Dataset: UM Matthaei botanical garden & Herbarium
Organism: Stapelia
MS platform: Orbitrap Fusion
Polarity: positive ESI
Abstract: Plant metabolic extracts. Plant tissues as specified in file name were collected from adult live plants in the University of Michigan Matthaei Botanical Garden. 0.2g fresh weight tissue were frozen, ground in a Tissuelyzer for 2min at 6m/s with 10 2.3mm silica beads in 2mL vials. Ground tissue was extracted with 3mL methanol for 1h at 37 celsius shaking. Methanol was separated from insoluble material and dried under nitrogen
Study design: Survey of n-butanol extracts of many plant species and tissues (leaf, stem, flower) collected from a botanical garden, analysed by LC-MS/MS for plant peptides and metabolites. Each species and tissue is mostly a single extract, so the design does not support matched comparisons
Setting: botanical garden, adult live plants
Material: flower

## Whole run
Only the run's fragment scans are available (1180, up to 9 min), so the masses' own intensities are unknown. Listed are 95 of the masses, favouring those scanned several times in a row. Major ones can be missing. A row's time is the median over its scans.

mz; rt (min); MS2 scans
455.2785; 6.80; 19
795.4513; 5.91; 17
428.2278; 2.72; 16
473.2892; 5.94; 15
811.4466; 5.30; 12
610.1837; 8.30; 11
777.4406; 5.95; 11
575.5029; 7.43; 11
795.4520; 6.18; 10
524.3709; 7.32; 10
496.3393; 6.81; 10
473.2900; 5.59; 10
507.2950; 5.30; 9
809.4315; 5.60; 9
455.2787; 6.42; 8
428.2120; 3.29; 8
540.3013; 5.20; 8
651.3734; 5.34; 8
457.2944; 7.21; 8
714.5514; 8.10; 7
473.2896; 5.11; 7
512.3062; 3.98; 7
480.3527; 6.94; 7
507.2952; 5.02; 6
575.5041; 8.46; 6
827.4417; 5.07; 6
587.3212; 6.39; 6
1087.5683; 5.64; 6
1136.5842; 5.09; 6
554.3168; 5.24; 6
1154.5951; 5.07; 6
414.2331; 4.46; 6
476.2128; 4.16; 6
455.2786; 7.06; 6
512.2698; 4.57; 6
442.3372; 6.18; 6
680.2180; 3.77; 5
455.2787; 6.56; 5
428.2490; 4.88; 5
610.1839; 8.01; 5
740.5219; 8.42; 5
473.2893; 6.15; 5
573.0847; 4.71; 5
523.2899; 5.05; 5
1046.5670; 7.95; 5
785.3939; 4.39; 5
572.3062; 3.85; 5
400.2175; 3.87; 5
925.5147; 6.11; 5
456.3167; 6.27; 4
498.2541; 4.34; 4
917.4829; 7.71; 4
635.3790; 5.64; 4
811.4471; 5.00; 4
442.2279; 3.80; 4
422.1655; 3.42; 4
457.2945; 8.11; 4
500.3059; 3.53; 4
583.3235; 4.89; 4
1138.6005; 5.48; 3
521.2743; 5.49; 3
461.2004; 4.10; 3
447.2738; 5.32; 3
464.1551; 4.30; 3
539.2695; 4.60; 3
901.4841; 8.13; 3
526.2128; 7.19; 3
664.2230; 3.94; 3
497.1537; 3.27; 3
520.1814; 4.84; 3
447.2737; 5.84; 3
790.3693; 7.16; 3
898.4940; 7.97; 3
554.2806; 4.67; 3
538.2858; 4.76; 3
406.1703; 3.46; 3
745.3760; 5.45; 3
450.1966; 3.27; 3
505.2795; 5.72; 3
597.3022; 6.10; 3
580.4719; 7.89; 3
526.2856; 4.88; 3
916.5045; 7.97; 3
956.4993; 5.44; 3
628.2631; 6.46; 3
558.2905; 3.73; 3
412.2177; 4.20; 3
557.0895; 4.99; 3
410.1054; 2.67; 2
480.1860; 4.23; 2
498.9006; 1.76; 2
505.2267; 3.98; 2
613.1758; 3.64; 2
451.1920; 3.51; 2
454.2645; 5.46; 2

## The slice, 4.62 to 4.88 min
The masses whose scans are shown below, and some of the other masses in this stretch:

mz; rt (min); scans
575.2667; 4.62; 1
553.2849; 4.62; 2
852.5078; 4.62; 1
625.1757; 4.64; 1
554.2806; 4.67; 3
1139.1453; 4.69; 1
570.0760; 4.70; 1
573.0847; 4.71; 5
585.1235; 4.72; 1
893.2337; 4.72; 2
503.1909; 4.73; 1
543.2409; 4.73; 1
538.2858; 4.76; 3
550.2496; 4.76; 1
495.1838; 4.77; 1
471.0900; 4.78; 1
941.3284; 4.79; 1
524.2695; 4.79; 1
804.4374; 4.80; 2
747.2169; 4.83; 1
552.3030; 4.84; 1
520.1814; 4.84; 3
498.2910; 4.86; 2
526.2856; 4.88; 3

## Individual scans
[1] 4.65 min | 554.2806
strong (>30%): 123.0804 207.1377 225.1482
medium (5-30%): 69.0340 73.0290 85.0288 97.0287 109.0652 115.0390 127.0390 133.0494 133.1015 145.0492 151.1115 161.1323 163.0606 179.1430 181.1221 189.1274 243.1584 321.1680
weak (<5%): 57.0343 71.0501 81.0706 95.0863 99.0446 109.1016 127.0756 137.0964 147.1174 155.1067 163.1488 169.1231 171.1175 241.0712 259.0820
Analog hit: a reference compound | CC(C=CC1(O)C(C)CC(=O)CC1(C)C)OC1OC(COC2OCC(O)C(O)C2O)C(O)C(O)C1O | [M+NH4]+ | delta +15.9949 | +O. Formula C24H40O13, [M+NH4]+. The link is tentative.

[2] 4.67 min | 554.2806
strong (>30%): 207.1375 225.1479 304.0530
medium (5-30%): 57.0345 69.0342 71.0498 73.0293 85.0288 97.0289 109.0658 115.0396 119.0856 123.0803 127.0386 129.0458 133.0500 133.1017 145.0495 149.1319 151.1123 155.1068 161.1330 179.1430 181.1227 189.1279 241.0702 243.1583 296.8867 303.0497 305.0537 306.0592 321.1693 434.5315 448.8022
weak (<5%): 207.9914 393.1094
C24H44NO13+; most likely C24H40O13 as [M+NH4]+. No structure assigned. Estimated probability 0.99.

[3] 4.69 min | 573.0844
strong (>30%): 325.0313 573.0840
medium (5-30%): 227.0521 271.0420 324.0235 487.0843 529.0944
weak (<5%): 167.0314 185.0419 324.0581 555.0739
Tentative: Quercetin 3-O-malonylglucoside (C24H22O15, [M+Na]+), O=C(O)CC(=O)OCC1OC(Oc2c(-c3ccc(O)c(O)c3)oc3cc(O)cc(O)c3c2=O)C(O)C(O)C1O, or a close isomer. Belongs to Phenylpropanoids and polyketides / Flavonoids.

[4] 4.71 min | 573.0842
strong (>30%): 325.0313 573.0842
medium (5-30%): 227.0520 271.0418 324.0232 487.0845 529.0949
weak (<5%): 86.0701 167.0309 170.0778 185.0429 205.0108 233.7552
Level 3: C24H22O15 | [M+Na]+ | Quercetin 3-O-malonylglucoside or isomer | O=C(O)CC(=O)OCC1OC(Oc2c(-c3ccc(O)c(O)c3)oc3cc(O)cc(O)c3c2=O)C(O)C(O)C1O. Class: Flavonoids.

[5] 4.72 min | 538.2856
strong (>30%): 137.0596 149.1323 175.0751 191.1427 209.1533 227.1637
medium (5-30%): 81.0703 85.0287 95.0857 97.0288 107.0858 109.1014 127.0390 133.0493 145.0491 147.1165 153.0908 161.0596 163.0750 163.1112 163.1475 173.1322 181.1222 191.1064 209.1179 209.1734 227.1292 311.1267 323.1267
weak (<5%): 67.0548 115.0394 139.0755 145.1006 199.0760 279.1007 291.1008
C24H44NO12+; most likely C24H40O12 as [M+NH4]+. No structure assigned. Estimated probability 0.95.

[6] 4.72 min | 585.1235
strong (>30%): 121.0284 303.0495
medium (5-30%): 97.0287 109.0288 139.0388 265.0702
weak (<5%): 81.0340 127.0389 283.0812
[M+H]+ of C28H24O14; a weak lead is quercetin 3-(6''-p-hydroxybenzoylgalactoside), O=C(OCC1OC(Oc2c(-c3ccc(O)c(O)c3)oc3cc(O)cc(O)c3c2=O)C(O)C(O)C1O)c1ccc(O)cc1 or something close to it. Estimated probability 0.51. Likely class: Flavonoids.
Chance of each structure for C28H24O14 [M+H]+: quercetin 3-(6''-p-hydroxybenzoylgalactoside), O=C(OCC1OC(Oc2c(-c3ccc(O)c(O)c3)oc3cc(O)cc(O)c3c2=O)C(O)C(O)C1O)c1ccc(O)cc1 35% | other 65%

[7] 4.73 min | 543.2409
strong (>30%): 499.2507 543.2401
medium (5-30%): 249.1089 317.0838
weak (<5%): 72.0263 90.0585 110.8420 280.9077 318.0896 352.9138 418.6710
Elutes with scan 5, and the two masses fit one molecule, C24H40O12, as [M+NH4]+ there and [M+Na]+ here. The ion is then C24H40NaO12+.

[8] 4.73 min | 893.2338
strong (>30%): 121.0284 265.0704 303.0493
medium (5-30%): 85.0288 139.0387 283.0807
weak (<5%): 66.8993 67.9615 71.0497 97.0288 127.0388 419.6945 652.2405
C40H45O23+; most likely C40H44O23 as [M+H]+. No structure assigned. Estimated probability 0.98. Likely class: Flavonoids.
Chance of each structure for C40H44O23 [M+H]+: CC1OC(Oc2cc(O)c3c(=O)c(OC4OC(CO)C(O)C(O)C4OC4OC(COC(=O)c5ccc(O)cc5)C(O)C(O)C4O)c(-c4ccc(O)c(O)c4)oc3c2)C(O)C(O)C1O (in silico) 7% | CC1OC(OCC2OC(Oc3c(-c4ccc(O)c(O)c4)oc4cc(O)cc(O)c4c3=O)C(OC3OC(COC(=O)c4ccc(O)cc4)C(O)C(O)C3O)C(O)C2O)C(O)C(O)C1O (in silico) 6% | CC1OC(OCC2OC(Oc3cc4c(=O)cc(OC5OC(COC(=O)c6ccc(O)cc6)C(O)C(O)C5O)cc-4oc3-c3cc(O)c(O)c(O)c3)C(O)C(O)C2O)C(O)C(O)C1O 5% | other 82%

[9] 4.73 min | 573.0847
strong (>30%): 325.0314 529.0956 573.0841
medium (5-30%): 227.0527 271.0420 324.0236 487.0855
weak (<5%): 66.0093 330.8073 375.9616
C24H22O15, [M+Na]+: Quercetin 3-O-malonylglucoside or an isomer (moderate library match). Oc1cc(O)c2c(=O)c(OC3OC(COC(=O)CC(=O)O)C(O)C(O)C3O)c(-c3ccc(O)c(O)c3)oc2c1. Compound class: Flavonoids.

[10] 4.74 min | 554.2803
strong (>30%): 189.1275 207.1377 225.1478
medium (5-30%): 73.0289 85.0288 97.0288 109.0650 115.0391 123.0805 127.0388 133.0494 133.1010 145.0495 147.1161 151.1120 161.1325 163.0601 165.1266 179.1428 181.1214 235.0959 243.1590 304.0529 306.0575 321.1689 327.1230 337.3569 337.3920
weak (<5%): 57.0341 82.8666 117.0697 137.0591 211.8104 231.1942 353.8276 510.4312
C24H44NO13+; most likely C24H40O13 as [M+NH4]+. No structure assigned. Estimated probability 0.95.

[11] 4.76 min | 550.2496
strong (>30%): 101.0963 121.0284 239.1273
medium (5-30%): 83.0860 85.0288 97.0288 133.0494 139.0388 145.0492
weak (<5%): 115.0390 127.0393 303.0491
Tentative composition C24H40NO13+. Estimated probability 0.79.

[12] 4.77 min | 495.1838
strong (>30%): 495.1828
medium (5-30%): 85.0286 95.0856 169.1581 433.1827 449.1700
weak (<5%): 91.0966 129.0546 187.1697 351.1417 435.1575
Tentative composition C22H32NaO11+. Estimated probability 0.77.
Chance of each structure for C22H32O11 [M+Na]+: CC(CCc1ccc(O)cc1)OC1OC(COC(=O)CC(C)(O)CC(=O)O)C(O)C(O)C1O 20% | other 80%

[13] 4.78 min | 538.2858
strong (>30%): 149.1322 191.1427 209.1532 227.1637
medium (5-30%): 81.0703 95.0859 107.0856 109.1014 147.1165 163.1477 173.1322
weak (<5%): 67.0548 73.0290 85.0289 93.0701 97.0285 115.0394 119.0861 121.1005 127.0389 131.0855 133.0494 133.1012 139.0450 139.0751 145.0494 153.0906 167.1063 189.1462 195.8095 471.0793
C24H44NO12+; most likely C24H40O12 as [M+NH4]+. No structure assigned. Estimated probability 0.99.

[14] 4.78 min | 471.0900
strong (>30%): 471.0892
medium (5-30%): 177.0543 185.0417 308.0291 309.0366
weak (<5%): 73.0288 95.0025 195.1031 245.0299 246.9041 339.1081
Mass differences fit C6H10O5 to 309.0366. [M+Na]+ of C21H20O11; probably Kaempferol-3-O-glucoside, O=c1c(OC2OC(CO)C(O)C(O)C2O)c(-c2ccc(O)cc2)oc2cc(O)cc(O)c12 or a near isomer. Estimated probability 0.80. Likely class: Flavonoids.

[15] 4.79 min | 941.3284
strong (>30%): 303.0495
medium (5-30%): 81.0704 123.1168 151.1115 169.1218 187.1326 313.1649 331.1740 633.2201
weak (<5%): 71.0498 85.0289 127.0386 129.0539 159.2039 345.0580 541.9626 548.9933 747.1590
Low-mass fragments fit 123.1168 C9H15+, 81.0704 C6H9+. No confident formula. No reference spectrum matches.

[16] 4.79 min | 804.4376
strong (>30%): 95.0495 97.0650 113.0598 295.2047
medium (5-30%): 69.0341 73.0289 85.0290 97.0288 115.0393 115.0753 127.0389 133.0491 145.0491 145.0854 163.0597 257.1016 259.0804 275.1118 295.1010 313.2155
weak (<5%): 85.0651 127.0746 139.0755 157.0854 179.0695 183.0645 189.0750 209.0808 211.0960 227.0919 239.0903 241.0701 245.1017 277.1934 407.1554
C39H66NO16+; most likely C39H62O16 as [M+NH4]+. No structure assigned. Estimated probability 0.96. Likely class: Steroids and steroid derivatives.

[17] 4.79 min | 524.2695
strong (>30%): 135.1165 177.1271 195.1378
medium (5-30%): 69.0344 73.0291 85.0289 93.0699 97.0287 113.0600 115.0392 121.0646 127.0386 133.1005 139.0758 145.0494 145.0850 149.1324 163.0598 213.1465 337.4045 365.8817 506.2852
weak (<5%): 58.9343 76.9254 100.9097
C23H42NO12+; most likely C23H38O12 as [M+NH4]+. No structure assigned. Estimated probability 0.95.
Chance of each structure for C23H38O12 [M+NH4]+: CCC=CCC1C(CC(=O)O)CCC1OC1OC(COC2OCC(O)(CO)C2O)C(O)C(O)C1O (in silico) 8% | CCC=CCC1C(CC(=O)O)CCC1OC1OC(CO)C(O)C(O)C1OC1OCC(O)(CO)C1O (in silico) 4% | other 88%

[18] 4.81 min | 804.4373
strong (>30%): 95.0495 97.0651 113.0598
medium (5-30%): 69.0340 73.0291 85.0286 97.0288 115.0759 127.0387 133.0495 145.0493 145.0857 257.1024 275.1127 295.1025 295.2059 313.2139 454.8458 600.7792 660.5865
C39H66NO16+; most likely C39H62O16 as [M+NH4]+. No structure assigned. Estimated probability 0.98. Likely class: Steroids and steroid derivatives.

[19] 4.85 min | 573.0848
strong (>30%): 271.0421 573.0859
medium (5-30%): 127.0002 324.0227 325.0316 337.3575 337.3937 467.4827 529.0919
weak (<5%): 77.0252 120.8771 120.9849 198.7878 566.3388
[M+Na]+ of C24H22O15; a weak lead is Quercetin 3-O-malonylglucoside, O=C(O)CC(=O)OCC1OC(Oc2c(-c3ccc(O)c(O)c3)oc3cc(O)cc(O)c3c2=O)C(O)C(O)C1O or something close to it. A better scan would help confirm this. Estimated probability 0.59.
Chance of each structure for C24H22O15 [M+Na]+: Quercetin 3-O-malonylglucoside, O=C(O)CC(=O)OCC1OC(Oc2c(-c3ccc(O)c(O)c3)oc3cc(O)cc(O)c3c2=O)C(O)C(O)C1O 18% | O=C(O)CC(=O)OCC1OC(Oc2cc3c(O)cc(=O)cc-3oc2-c2cc(O)c(O)c(O)c2)C(O)C(O)C1O 10% | other 72%

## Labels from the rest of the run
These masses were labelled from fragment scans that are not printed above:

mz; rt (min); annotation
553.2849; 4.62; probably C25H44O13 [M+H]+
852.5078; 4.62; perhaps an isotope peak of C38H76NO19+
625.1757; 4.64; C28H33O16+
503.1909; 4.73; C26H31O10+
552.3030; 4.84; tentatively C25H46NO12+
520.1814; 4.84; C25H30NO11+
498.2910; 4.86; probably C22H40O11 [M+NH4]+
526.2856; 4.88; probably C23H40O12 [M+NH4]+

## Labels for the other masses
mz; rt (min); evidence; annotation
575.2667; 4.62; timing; probably [M+Na]+ of the molecule that gives 553.2849 (C25H44O13)
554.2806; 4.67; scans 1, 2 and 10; probably C24H40O13 [M+NH4]+
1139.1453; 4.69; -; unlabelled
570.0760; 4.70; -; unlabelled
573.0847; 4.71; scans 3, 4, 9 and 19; tentatively Quercetin 3-O-malonylglucoside or an isomer, C24H22O15 [M+Na]+
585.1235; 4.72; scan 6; tentatively quercetin 3-(6''-p-hydroxybenzoylgalactoside) or an isomer, C28H24O14 [M+H]+
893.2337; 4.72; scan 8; probably C40H44O23 [M+H]+
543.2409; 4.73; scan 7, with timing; probably [M+Na]+ of the molecule that gives 538.2858 (C24H40O12)
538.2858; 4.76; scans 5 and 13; probably C24H40O12 [M+NH4]+
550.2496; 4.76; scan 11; tentatively C24H40NO13+
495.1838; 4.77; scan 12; tentatively C22H32NaO11+
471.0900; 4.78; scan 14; likely Kaempferol-3-O-glucoside or an isomer, C21H20O11 [M+Na]+
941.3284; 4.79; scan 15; unlabelled
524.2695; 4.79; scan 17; probably C23H38O12 [M+NH4]+
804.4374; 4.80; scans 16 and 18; probably C39H62O16 [M+NH4]+
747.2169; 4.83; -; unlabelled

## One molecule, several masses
- At 4.62 min, 2 masses probably come from one molecule, C25H44O13: 553.2849 [M+H]+ and 575.2667 [M+Na]+.
- At 4.76 min, 2 masses probably come from one molecule, C24H40O12: 538.2858 [M+NH4]+ and 543.2409 [M+Na]+.